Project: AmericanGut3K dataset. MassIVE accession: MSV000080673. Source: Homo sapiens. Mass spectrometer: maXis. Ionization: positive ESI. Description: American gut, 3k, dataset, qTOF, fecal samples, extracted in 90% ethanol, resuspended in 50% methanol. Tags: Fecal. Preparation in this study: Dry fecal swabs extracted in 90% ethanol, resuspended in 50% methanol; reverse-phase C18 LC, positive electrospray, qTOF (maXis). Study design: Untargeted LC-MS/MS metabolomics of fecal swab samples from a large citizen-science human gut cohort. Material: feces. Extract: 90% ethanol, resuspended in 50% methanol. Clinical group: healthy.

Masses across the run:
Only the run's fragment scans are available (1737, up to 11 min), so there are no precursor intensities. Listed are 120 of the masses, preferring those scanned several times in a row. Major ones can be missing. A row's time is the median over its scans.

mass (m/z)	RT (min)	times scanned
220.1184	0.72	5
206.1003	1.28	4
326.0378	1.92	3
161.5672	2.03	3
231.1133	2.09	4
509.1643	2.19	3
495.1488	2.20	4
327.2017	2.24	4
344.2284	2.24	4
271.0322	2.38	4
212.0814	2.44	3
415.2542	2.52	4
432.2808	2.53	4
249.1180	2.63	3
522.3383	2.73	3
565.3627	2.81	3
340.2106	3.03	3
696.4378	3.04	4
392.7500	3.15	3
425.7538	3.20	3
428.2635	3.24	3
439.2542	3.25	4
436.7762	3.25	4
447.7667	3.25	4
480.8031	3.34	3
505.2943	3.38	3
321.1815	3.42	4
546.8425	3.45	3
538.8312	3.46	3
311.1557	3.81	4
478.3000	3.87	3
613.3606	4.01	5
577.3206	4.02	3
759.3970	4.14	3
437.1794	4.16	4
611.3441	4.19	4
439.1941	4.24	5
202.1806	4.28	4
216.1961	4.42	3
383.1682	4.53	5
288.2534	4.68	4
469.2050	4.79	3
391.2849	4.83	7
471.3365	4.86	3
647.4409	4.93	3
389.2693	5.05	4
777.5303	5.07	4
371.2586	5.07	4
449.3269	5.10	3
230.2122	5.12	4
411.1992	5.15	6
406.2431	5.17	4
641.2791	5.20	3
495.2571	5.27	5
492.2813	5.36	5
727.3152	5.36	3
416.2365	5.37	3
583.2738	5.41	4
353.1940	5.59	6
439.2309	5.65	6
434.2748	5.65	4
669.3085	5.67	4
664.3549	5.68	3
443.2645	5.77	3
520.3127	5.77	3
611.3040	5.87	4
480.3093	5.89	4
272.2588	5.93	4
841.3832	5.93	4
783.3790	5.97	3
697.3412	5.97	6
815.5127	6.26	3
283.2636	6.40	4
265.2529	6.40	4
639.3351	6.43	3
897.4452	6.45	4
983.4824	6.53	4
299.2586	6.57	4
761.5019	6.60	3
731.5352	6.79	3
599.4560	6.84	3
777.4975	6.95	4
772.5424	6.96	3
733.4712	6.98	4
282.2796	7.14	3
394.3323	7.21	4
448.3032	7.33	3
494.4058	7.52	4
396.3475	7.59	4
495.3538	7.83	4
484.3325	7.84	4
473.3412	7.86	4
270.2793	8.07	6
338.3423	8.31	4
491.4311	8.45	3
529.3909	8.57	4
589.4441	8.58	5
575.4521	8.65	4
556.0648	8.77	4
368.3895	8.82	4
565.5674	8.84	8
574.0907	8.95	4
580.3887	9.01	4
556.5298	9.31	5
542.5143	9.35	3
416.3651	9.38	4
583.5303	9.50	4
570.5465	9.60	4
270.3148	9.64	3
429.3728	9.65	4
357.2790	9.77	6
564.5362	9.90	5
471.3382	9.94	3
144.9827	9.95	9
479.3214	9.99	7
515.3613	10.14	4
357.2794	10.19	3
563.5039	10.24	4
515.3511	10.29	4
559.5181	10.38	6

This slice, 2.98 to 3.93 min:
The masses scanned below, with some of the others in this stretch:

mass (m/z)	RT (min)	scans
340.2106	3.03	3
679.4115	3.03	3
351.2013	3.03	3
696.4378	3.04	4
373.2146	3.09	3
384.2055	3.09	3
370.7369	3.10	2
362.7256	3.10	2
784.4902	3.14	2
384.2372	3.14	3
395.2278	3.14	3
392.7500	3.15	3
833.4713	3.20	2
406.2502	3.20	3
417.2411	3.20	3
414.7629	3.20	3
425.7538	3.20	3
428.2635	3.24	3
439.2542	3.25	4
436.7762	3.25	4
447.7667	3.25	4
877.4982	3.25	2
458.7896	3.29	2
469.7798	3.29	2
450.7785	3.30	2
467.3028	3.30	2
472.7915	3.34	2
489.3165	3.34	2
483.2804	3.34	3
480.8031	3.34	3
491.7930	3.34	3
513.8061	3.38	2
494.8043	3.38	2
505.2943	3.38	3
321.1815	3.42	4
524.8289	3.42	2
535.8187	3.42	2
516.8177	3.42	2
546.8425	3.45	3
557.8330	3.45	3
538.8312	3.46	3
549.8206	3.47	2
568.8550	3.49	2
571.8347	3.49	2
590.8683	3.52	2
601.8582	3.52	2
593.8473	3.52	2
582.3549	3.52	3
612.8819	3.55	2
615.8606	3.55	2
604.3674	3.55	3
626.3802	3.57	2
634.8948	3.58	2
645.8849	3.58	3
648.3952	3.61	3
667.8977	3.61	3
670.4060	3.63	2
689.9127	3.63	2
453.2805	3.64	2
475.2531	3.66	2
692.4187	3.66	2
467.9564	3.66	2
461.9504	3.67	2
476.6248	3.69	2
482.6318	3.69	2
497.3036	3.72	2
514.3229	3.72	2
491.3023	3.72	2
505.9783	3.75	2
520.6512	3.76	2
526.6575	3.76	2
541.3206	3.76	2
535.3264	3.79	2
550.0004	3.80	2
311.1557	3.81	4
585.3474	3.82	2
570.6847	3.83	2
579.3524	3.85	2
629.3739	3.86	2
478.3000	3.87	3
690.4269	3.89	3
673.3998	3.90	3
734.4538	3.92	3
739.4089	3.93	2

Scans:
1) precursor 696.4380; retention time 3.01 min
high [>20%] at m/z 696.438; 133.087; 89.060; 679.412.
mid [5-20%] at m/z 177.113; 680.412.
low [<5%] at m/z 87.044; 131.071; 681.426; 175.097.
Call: Mass differences fit NH3 to 679.412. [M+NH4]+ of C30H62O16, probably HO-PEG15-OH, OCCOCCOCCOCCOCCOCCOCCOCCOCCOCCOCCOCCOCCOCCOCCO. Class: Organooxygen compounds.
Candidates for C30H62O16 [M+NH4]+, with the chance of each: 76% HO-PEG15-OH, OCCOCCOCCOCCOCCOCCOCCOCCOCCOCCOCCOCCOCCOCCOCCO | 24% not listed

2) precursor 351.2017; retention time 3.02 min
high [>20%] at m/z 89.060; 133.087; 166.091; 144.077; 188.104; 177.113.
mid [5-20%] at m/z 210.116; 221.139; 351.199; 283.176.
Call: Likely formula C16H30O8 ([M+H]+, ion C16H31O8+). A better scan would help confirm this.

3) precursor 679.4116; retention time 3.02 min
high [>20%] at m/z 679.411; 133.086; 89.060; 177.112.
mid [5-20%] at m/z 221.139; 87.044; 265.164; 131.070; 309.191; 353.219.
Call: Comes out with scan 1, and the two masses fit one molecule, C30H62O16, as [M+NH4]+ there and [M+H]+ here. The ion is then C30H63O16+.

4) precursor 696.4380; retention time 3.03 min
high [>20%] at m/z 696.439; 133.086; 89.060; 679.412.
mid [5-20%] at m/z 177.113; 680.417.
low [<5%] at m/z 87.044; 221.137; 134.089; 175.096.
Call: Mass differences fit NH3 to 679.412. [M+NH4]+ of C30H62O16, probably HO-PEG15-OH, OCCOCCOCCOCCOCCOCCOCCOCCOCCOCCOCCOCCOCCOCCOCCO. Class: Organooxygen compounds.
Candidates for C30H62O16 [M+NH4]+, with the chance of each: 76% HO-PEG15-OH, OCCOCCOCCOCCOCCOCCOCCOCCOCCOCCOCCOCCOCCOCCOCCO | 24% not listed

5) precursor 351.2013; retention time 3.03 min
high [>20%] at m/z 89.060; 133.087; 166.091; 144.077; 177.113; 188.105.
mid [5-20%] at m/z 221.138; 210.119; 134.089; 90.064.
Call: Likely formula C16H30O8 ([M+H]+, ion C16H31O8+). A better scan would help confirm this.

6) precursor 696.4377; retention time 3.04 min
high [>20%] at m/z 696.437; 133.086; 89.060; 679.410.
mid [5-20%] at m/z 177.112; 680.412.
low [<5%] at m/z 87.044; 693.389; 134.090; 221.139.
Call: Mass differences fit NH3 to 679.410. Fragment formulas: 679.410 C30H63O16+, 177.112 C8H17O4+, 89.060 C4H9O2+, 87.044 C4H7O2+. [M+NH4]+ of C30H62O16, probably HO-PEG15-OH, OCCOCCOCCOCCOCCOCCOCCOCCOCCOCCOCCOCCOCCOCCOCCO. Class: Organooxygen compounds.
Candidates for C30H62O16 [M+NH4]+, with the chance of each: 76% HO-PEG15-OH, OCCOCCOCCOCCOCCOCCOCCOCCOCCOCCOCCOCCOCCOCCOCCO | 24% not listed

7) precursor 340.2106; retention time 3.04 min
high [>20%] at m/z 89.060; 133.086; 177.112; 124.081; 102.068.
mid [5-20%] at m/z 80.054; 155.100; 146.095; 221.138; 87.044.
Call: Fragments with one fitting formula: 89.060 C4H9O2+. Often a marker: 89.060 (polyethylene glycol unit); isomers are possible.

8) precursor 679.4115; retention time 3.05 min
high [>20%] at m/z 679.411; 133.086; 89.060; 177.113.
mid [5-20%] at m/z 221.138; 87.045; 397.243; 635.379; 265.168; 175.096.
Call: Appears at about the same time as scan 1, and together they fit one molecule, C30H62O16, as [M+NH4]+ there and [M+H]+ here. Assigned ions: 221.138 C10H21O5+, 177.113 C8H17O4+, 89.060 C4H9O2+, 87.045 C4H7O2+. [M+H]+ of C30H62O16; best candidate, uncertain: HO-PEG15-OH, OCCOCCOCCOCCOCCOCCOCCOCCOCCOCCOCCOCCOCCOCCOCCO. Class: Organooxygen compounds.
Candidates for C30H62O16 [M+H]+, with the chance of each: 69% HO-PEG15-OH, OCCOCCOCCOCCOCCOCCOCCOCCOCCOCCOCCOCCOCCOCCOCCO | 31% not listed

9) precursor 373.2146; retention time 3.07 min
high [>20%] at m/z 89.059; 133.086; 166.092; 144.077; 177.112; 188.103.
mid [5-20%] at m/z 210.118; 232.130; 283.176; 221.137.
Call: Probably not a sample metabolite as such: magnesium adduct ion, MgC11H33N4O8+.

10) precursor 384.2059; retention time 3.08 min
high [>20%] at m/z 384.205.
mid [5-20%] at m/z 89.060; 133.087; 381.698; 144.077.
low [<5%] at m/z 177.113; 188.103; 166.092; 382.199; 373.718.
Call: Fragments with one fitting formula: 144.077 C5H10N3O2+, 89.060 C4H9O2+. Often a marker: 89.060 (polyethylene glycol unit); isomers are possible.

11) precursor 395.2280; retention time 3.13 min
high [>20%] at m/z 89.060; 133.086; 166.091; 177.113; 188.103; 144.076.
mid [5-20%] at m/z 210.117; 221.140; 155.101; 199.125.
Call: Ion formula C18H35O9+; adduct and structure open. Another ion of the same compound would help confirm this.

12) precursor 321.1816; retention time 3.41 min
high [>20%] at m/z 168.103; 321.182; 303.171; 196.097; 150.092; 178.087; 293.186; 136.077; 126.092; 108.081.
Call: Ion formula C17H25N2O4+; adduct and structure open.

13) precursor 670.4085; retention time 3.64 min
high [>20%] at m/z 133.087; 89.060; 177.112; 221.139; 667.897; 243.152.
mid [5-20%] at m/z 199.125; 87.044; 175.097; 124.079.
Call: Fragments with one fitting formula: 89.060 C4H9O2+, 87.044 C4H7O2+. Often a marker: 89.060 (polyethylene glycol unit); isomers are possible.

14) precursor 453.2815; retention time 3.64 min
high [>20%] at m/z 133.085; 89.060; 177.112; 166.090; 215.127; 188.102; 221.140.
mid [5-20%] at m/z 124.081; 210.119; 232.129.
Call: Fragments with one fitting formula: 89.060 C4H9O2+. Often a marker: 89.060 (polyethylene glycol unit); isomers are possible.

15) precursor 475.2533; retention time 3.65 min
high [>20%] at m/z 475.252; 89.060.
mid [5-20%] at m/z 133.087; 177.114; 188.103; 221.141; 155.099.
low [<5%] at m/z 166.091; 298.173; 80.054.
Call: Fragments with one fitting formula: 89.060 C4H9O2+. Often a marker: 89.060 (polyethylene glycol unit); isomers are possible.

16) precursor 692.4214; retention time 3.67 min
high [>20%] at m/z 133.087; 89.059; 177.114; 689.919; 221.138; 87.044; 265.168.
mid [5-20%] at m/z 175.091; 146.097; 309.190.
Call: Best ion formula, uncertain: C34H62NO13+. A better scan would help confirm this.

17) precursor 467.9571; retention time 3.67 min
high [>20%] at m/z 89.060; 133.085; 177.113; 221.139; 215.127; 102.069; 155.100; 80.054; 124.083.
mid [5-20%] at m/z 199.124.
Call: Fragments with one fitting formula: 89.060 C4H9O2+. Often a marker: 89.060 (polyethylene glycol unit); isomers are possible.

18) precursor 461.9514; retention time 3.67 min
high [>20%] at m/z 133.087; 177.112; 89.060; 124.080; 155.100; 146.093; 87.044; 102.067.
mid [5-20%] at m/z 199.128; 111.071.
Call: Fragments with one fitting formula: 146.093 C5H12N3O2+, 89.060 C4H9O2+, 87.044 C4H7O2+. Often a marker: 89.060 (polyethylene glycol unit); isomers are possible.

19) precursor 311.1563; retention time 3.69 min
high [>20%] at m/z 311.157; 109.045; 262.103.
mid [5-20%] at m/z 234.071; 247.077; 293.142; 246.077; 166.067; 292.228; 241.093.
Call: [M+H]+ of C19H19FN2O; best candidate, uncertain: N-desmethyl-citalopram, CNCCCC1(c2ccc(F)cc2)OCc2cc(C#N)ccc21. Class: Benzene and substituted derivatives.
Candidates for C19H19FN2O [M+H]+, with the chance of each: 56% N-desmethyl-citalopram, CNCCCC1(c2ccc(F)cc2)OCc2cc(C#N)ccc21 | 6% [C-]#[N+]c1ccc2c(c1)COC2(CCCNC)c1ccc(F)cc1 | 38% not listed

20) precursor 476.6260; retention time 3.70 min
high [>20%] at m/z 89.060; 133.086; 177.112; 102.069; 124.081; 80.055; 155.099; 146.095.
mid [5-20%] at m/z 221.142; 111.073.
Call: Fragments with one fitting formula: 89.060 C4H9O2+. Often a marker: 89.060 (polyethylene glycol unit); isomers are possible.

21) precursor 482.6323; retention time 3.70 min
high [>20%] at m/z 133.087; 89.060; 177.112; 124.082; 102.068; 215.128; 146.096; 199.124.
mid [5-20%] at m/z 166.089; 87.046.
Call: Fragments with one fitting formula: 89.060 C4H9O2+. Often a marker: 89.060 (polyethylene glycol unit); isomers are possible.

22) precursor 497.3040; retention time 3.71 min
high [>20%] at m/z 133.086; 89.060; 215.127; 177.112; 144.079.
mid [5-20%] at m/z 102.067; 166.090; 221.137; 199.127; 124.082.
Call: Fragments with one fitting formula: 89.060 C4H9O2+. Often a marker: 89.060 (polyethylene glycol unit); isomers are possible.

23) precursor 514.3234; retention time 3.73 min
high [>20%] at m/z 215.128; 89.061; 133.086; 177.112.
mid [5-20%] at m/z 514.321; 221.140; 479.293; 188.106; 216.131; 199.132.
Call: Likely formula C23H44O11 ([M+NH4]+, ion C23H48NO11+).
Candidates for C23H44O11 [M+NH4]+, with the chance of each: 18% O=C(O)CCCCCCCC(=O)OCCOCCOCCOCCOCCOCCOCCO (in silico) | 82% not listed

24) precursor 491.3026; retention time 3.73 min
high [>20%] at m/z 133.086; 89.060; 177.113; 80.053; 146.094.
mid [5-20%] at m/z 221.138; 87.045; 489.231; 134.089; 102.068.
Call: Fragments with one fitting formula: 89.060 C4H9O2+, 87.045 C4H7O2+. Often a marker: 89.060 (polyethylene glycol unit); isomers are possible.

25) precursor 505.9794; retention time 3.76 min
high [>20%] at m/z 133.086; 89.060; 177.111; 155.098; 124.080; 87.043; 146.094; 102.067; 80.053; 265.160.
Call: Fragments with one fitting formula: 102.067 C3H8N3O+, 89.060 C4H9O2+. Often a marker: 89.060 (polyethylene glycol unit); isomers are possible.

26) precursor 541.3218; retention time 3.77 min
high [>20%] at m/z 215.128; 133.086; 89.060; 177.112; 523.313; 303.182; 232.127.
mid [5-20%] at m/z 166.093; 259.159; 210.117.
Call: Best ion formula, uncertain: C25H49O12+.
Candidates for C25H48O12 [M+H]+, with the chance of each: 17% O=C(O)CCCCCCCC(=O)OCCOCCOCCOCCOCCOCCOCCOCCO (in silico) | 83% not listed

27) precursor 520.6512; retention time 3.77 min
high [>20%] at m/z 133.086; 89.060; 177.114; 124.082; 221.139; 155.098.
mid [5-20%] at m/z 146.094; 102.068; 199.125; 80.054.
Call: Fragments with one fitting formula: 89.060 C4H9O2+. Often a marker: 89.060 (polyethylene glycol unit); isomers are possible.

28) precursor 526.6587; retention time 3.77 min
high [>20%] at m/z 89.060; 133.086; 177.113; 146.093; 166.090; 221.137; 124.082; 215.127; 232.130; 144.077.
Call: Fragments with one fitting formula: 144.077 C5H10N3O2+, 89.060 C4H9O2+. Often a marker: 89.060 (polyethylene glycol unit); isomers are possible.

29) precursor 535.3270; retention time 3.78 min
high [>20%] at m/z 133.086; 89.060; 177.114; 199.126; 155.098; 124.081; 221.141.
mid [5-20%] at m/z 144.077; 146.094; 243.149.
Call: Best ion formula, uncertain: C30H47O8+. A better scan would help confirm this.

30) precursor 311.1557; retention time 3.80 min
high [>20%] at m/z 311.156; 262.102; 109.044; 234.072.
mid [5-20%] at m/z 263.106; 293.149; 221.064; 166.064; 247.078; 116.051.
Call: [M+H]+ of C19H19FN2O; best candidate, uncertain: N-desmethyl-citalopram, CNCCCC1(c2ccc(F)cc2)OCc2cc(C#N)ccc21. A better scan would help confirm this.
Candidates for C19H19FN2O [M+H]+, with the chance of each: 53% N-desmethyl-citalopram, CNCCCC1(c2ccc(F)cc2)OCc2cc(C#N)ccc21 | 4% [C-]#[N+]c1ccc2c(c1)COC2(CCCNC)c1ccc(F)cc1 | 3% CNCCC=C(c1ccc(F)cc1)c1ccc(C#N)cc1CO (in silico) | 40% not listed

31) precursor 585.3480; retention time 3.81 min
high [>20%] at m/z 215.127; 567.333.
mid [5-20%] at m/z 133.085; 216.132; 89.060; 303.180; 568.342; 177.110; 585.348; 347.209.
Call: Likely formula C27H52O13 ([M+H]+, ion C27H53O13+). A better scan would help confirm this.
Candidates for C27H52O13 [M+H]+, with the chance of each: 35% C#CCOCCOCCOCCOCCOCCOCCOCCOCCOCCOCCOCCOCCO | 65% not listed

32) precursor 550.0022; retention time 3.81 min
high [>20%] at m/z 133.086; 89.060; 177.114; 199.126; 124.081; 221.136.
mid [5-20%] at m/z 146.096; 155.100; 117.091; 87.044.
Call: Fragments with one fitting formula: 117.091 C6H13O2+, 89.060 C4H9O2+, 87.044 C4H7O2+. Often a marker: 89.060 (polyethylene glycol unit); isomers are possible.

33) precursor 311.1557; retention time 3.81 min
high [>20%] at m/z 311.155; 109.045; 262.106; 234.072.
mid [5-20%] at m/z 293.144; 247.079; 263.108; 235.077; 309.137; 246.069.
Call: Ion formula C19H20FN2O+; adduct and structure open. A better scan would help confirm this.

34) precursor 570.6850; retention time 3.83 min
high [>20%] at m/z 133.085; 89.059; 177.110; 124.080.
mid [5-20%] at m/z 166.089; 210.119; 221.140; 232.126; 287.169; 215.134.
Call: Not annotated.

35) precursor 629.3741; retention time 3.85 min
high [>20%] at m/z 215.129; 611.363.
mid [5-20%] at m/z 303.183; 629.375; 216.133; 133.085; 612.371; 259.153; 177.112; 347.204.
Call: Mass differences fit H2O to 611.363. Likely formula C29H56O14 ([M+H]+, ion C29H57O14+). A better scan would help confirm this.
Candidates for C29H56O14 [M+H]+, with the chance of each: 27% C#CCOCCOCCOCCOCCOCCOCCOCCOCCOCCOCCOCCOCCOCCO | 73% not listed

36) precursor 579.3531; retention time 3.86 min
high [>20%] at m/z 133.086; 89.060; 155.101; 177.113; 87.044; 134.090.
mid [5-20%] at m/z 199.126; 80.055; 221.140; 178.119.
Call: Best ion formula, uncertain: C32H51O9+. A better scan would help confirm this.

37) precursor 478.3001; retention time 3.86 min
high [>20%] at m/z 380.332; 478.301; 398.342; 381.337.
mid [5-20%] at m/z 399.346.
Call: Mass differences fit SO3 to 398.342. Best ion formula, uncertain: C27H44NO4S+. Class: Steroids and steroid derivatives.

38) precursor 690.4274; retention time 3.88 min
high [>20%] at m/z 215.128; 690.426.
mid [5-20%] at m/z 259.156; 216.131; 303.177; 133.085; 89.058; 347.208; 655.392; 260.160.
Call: Peaks explained: 655.392 C31H59O14+, 347.208 C17H31O7+, 215.128 C11H19O4+. Likely formula C31H60O15 ([M+NH4]+, ion C31H64NO15+).
Candidates for C31H60O15 [M+NH4]+, with the chance of each: 19% O=C(O)CCCCCCCC(=O)OCCOCCOCCOCCOCCOCCOCCOCCOCCOCCOCCO (in silico) | 81% not listed

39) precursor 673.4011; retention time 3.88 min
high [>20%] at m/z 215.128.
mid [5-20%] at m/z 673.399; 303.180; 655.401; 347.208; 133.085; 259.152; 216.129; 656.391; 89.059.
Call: Comes out with scan 38, and together they fit one molecule, C31H60O15, as [M+NH4]+ there and [M+H]+ here. That would make the ion C31H61O15+.
Candidates for C31H60O15 [M+H]+, with the chance of each: 22% O=C(O)CCCCCCCC(=O)OCCOCCOCCOCCOCCOCCOCCOCCOCCOCCOCCO (in silico) | 78% not listed

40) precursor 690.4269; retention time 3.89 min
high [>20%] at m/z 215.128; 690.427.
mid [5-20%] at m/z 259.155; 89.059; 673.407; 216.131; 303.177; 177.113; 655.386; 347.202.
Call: Likely formula C31H60O15 ([M+NH4]+, ion C31H64NO15+).
Candidates for C31H60O15 [M+NH4]+, with the chance of each: 19% O=C(O)CCCCCCCC(=O)OCCOCCOCCOCCOCCOCCOCCOCCOCCOCCOCCO (in silico) | 81% not listed

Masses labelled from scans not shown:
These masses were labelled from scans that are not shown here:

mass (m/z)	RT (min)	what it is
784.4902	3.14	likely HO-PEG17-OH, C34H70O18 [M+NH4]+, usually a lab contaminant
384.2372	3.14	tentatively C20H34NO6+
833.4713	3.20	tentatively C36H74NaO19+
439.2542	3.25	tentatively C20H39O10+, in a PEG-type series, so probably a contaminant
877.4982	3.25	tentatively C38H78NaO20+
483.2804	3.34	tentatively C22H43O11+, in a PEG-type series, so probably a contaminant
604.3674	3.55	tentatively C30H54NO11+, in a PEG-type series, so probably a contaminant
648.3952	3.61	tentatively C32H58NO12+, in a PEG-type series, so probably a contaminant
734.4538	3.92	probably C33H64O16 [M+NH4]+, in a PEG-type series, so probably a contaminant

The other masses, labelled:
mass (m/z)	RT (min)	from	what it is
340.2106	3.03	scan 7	unassigned
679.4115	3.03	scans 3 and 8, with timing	probably [M+H]+ of the molecule that gives 696.4378 (likely HO-PEG15-OH), usually a lab contaminant
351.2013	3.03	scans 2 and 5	probably C16H30O8 [M+H]+, in a PEG-type series, so probably a contaminant
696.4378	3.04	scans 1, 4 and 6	likely HO-PEG15-OH, C30H62O16 [M+NH4]+, usually a lab contaminant
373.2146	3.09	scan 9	probably a magnesium adduct ion, in a PEG-type series, so probably a contaminant
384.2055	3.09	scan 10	unassigned
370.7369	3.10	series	likely an ethoxylated polymer, in a series with steps of C2H4O
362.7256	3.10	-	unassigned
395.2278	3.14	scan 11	probably C18H35O9+, in a PEG-type series, so probably a contaminant
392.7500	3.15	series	likely an ethoxylated polymer, in a series with steps of C2H4O
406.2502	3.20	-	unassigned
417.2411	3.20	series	likely an ethoxylated polymer, in a series with steps of C2H4O
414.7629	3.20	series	likely an ethoxylated polymer, in a series with steps of C2H4O
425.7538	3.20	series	likely an ethoxylated polymer, in a series with steps of C2H4O
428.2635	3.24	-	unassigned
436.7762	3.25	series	likely an ethoxylated polymer, in a series with steps of C2H4O
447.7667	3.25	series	likely an ethoxylated polymer, in a series with steps of C2H4O
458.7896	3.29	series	likely an ethoxylated polymer, in a series with steps of C2H4O
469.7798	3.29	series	likely an ethoxylated polymer, in a series with steps of C2H4O
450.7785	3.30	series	likely an ethoxylated polymer, in a series with steps of C2H4O
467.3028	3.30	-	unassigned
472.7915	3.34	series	likely an ethoxylated polymer, in a series with steps of C2H4O
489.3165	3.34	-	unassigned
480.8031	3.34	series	likely an ethoxylated polymer, in a series with steps of C2H4O
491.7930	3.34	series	likely an ethoxylated polymer, in a series with steps of C2H4O
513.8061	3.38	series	likely an ethoxylated polymer, in a series with steps of C2H4O
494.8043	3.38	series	likely an ethoxylated polymer, in a series with steps of C2H4O
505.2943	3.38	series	likely an ethoxylated polymer, in a series with steps of C2H4O
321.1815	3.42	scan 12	C17H25N2O4+
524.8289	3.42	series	likely an ethoxylated polymer, in a series with steps of C2H4O
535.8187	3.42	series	likely an ethoxylated polymer, in a series with steps of C2H4O
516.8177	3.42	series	likely an ethoxylated polymer, in a series with steps of C2H4O
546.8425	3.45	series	likely an ethoxylated polymer, in a series with steps of C2H4O
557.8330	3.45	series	likely an ethoxylated polymer, in a series with steps of C2H4O
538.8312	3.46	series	likely an ethoxylated polymer, in a series with steps of C2H4O
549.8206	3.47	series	likely an ethoxylated polymer, in a series with steps of C2H4O
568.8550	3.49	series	likely an ethoxylated polymer, in a series with steps of C2H4O
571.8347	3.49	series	likely an ethoxylated polymer, in a series with steps of C2H4O
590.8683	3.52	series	likely an ethoxylated polymer, in a series with steps of C2H4O
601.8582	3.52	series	likely an ethoxylated polymer, in a series with steps of C2H4O
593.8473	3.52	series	likely an ethoxylated polymer, in a series with steps of C2H4O
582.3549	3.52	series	likely an ethoxylated polymer, in a series with steps of C2H4O
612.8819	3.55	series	likely an ethoxylated polymer, in a series with steps of C2H4O
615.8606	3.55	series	likely an ethoxylated polymer, in a series with steps of C2H4O
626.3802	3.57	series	likely an ethoxylated polymer, in a series with steps of C2H4O
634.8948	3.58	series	likely an ethoxylated polymer, in a series with steps of C2H4O
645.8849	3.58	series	likely an ethoxylated polymer, in a series with steps of C2H4O
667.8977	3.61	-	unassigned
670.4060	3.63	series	likely an ethoxylated polymer, in a series with steps of C2H4O
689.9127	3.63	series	likely an ethoxylated polymer, in a series with steps of C2H4O
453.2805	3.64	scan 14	unassigned
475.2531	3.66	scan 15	unassigned
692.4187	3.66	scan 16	tentatively C34H62NO13+, in a PEG-type series, so probably a contaminant
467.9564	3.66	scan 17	unassigned
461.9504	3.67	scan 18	unassigned
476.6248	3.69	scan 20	unassigned
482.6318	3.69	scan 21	unassigned
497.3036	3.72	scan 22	unassigned
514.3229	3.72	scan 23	probably C23H44O11 [M+NH4]+
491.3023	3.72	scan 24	unassigned
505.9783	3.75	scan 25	unassigned
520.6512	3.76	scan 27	unassigned
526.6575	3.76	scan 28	unassigned
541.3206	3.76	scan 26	tentatively C25H49O12+, in a PEG-type series, so probably a contaminant
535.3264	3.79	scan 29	tentatively C30H47O8+
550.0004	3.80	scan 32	unassigned
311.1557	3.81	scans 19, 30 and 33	tentatively N-desmethyl-citalopram, C19H19FN2O [M+H]+
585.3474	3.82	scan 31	probably C27H52O13 [M+H]+, in a PEG-type series, so probably a contaminant
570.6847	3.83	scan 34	unassigned
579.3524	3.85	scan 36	tentatively C32H51O9+
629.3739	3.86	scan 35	probably C29H56O14 [M+H]+, in a PEG-type series, so probably a contaminant
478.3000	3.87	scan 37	tentatively C27H44NO4S+
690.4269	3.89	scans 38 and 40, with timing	probably [M+NH4]+ of the molecule that gives 673.3998 (C31H60O15), in a PEG-type series, so probably a contaminant
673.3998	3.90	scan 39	probably C31H60O15 [M+H]+, in a PEG-type series, so probably a contaminant
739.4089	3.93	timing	probably [M+Na]+ of the molecule that gives 734.4538 (C33H64O16), in a PEG-type series, so probably a contaminant

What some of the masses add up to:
- At 3.04 min, 2 masses probably come from one molecule, likely HO-PEG15-OH (C30H62O16), usually a lab contaminant: 696.4378 [M+NH4]+ and 679.4115 [M+H]+.
- At 3.90 min, 2 masses probably come from one molecule, C31H60O15, in a PEG-type series, so probably a contaminant: 673.3998 [M+H]+ and 690.4269 [M+NH4]+.
- At 3.92 min, 2 masses probably come from one molecule, C33H64O16, in a PEG-type series, so probably a contaminant: 734.4538 [M+NH4]+ and 739.4089 [M+Na]+.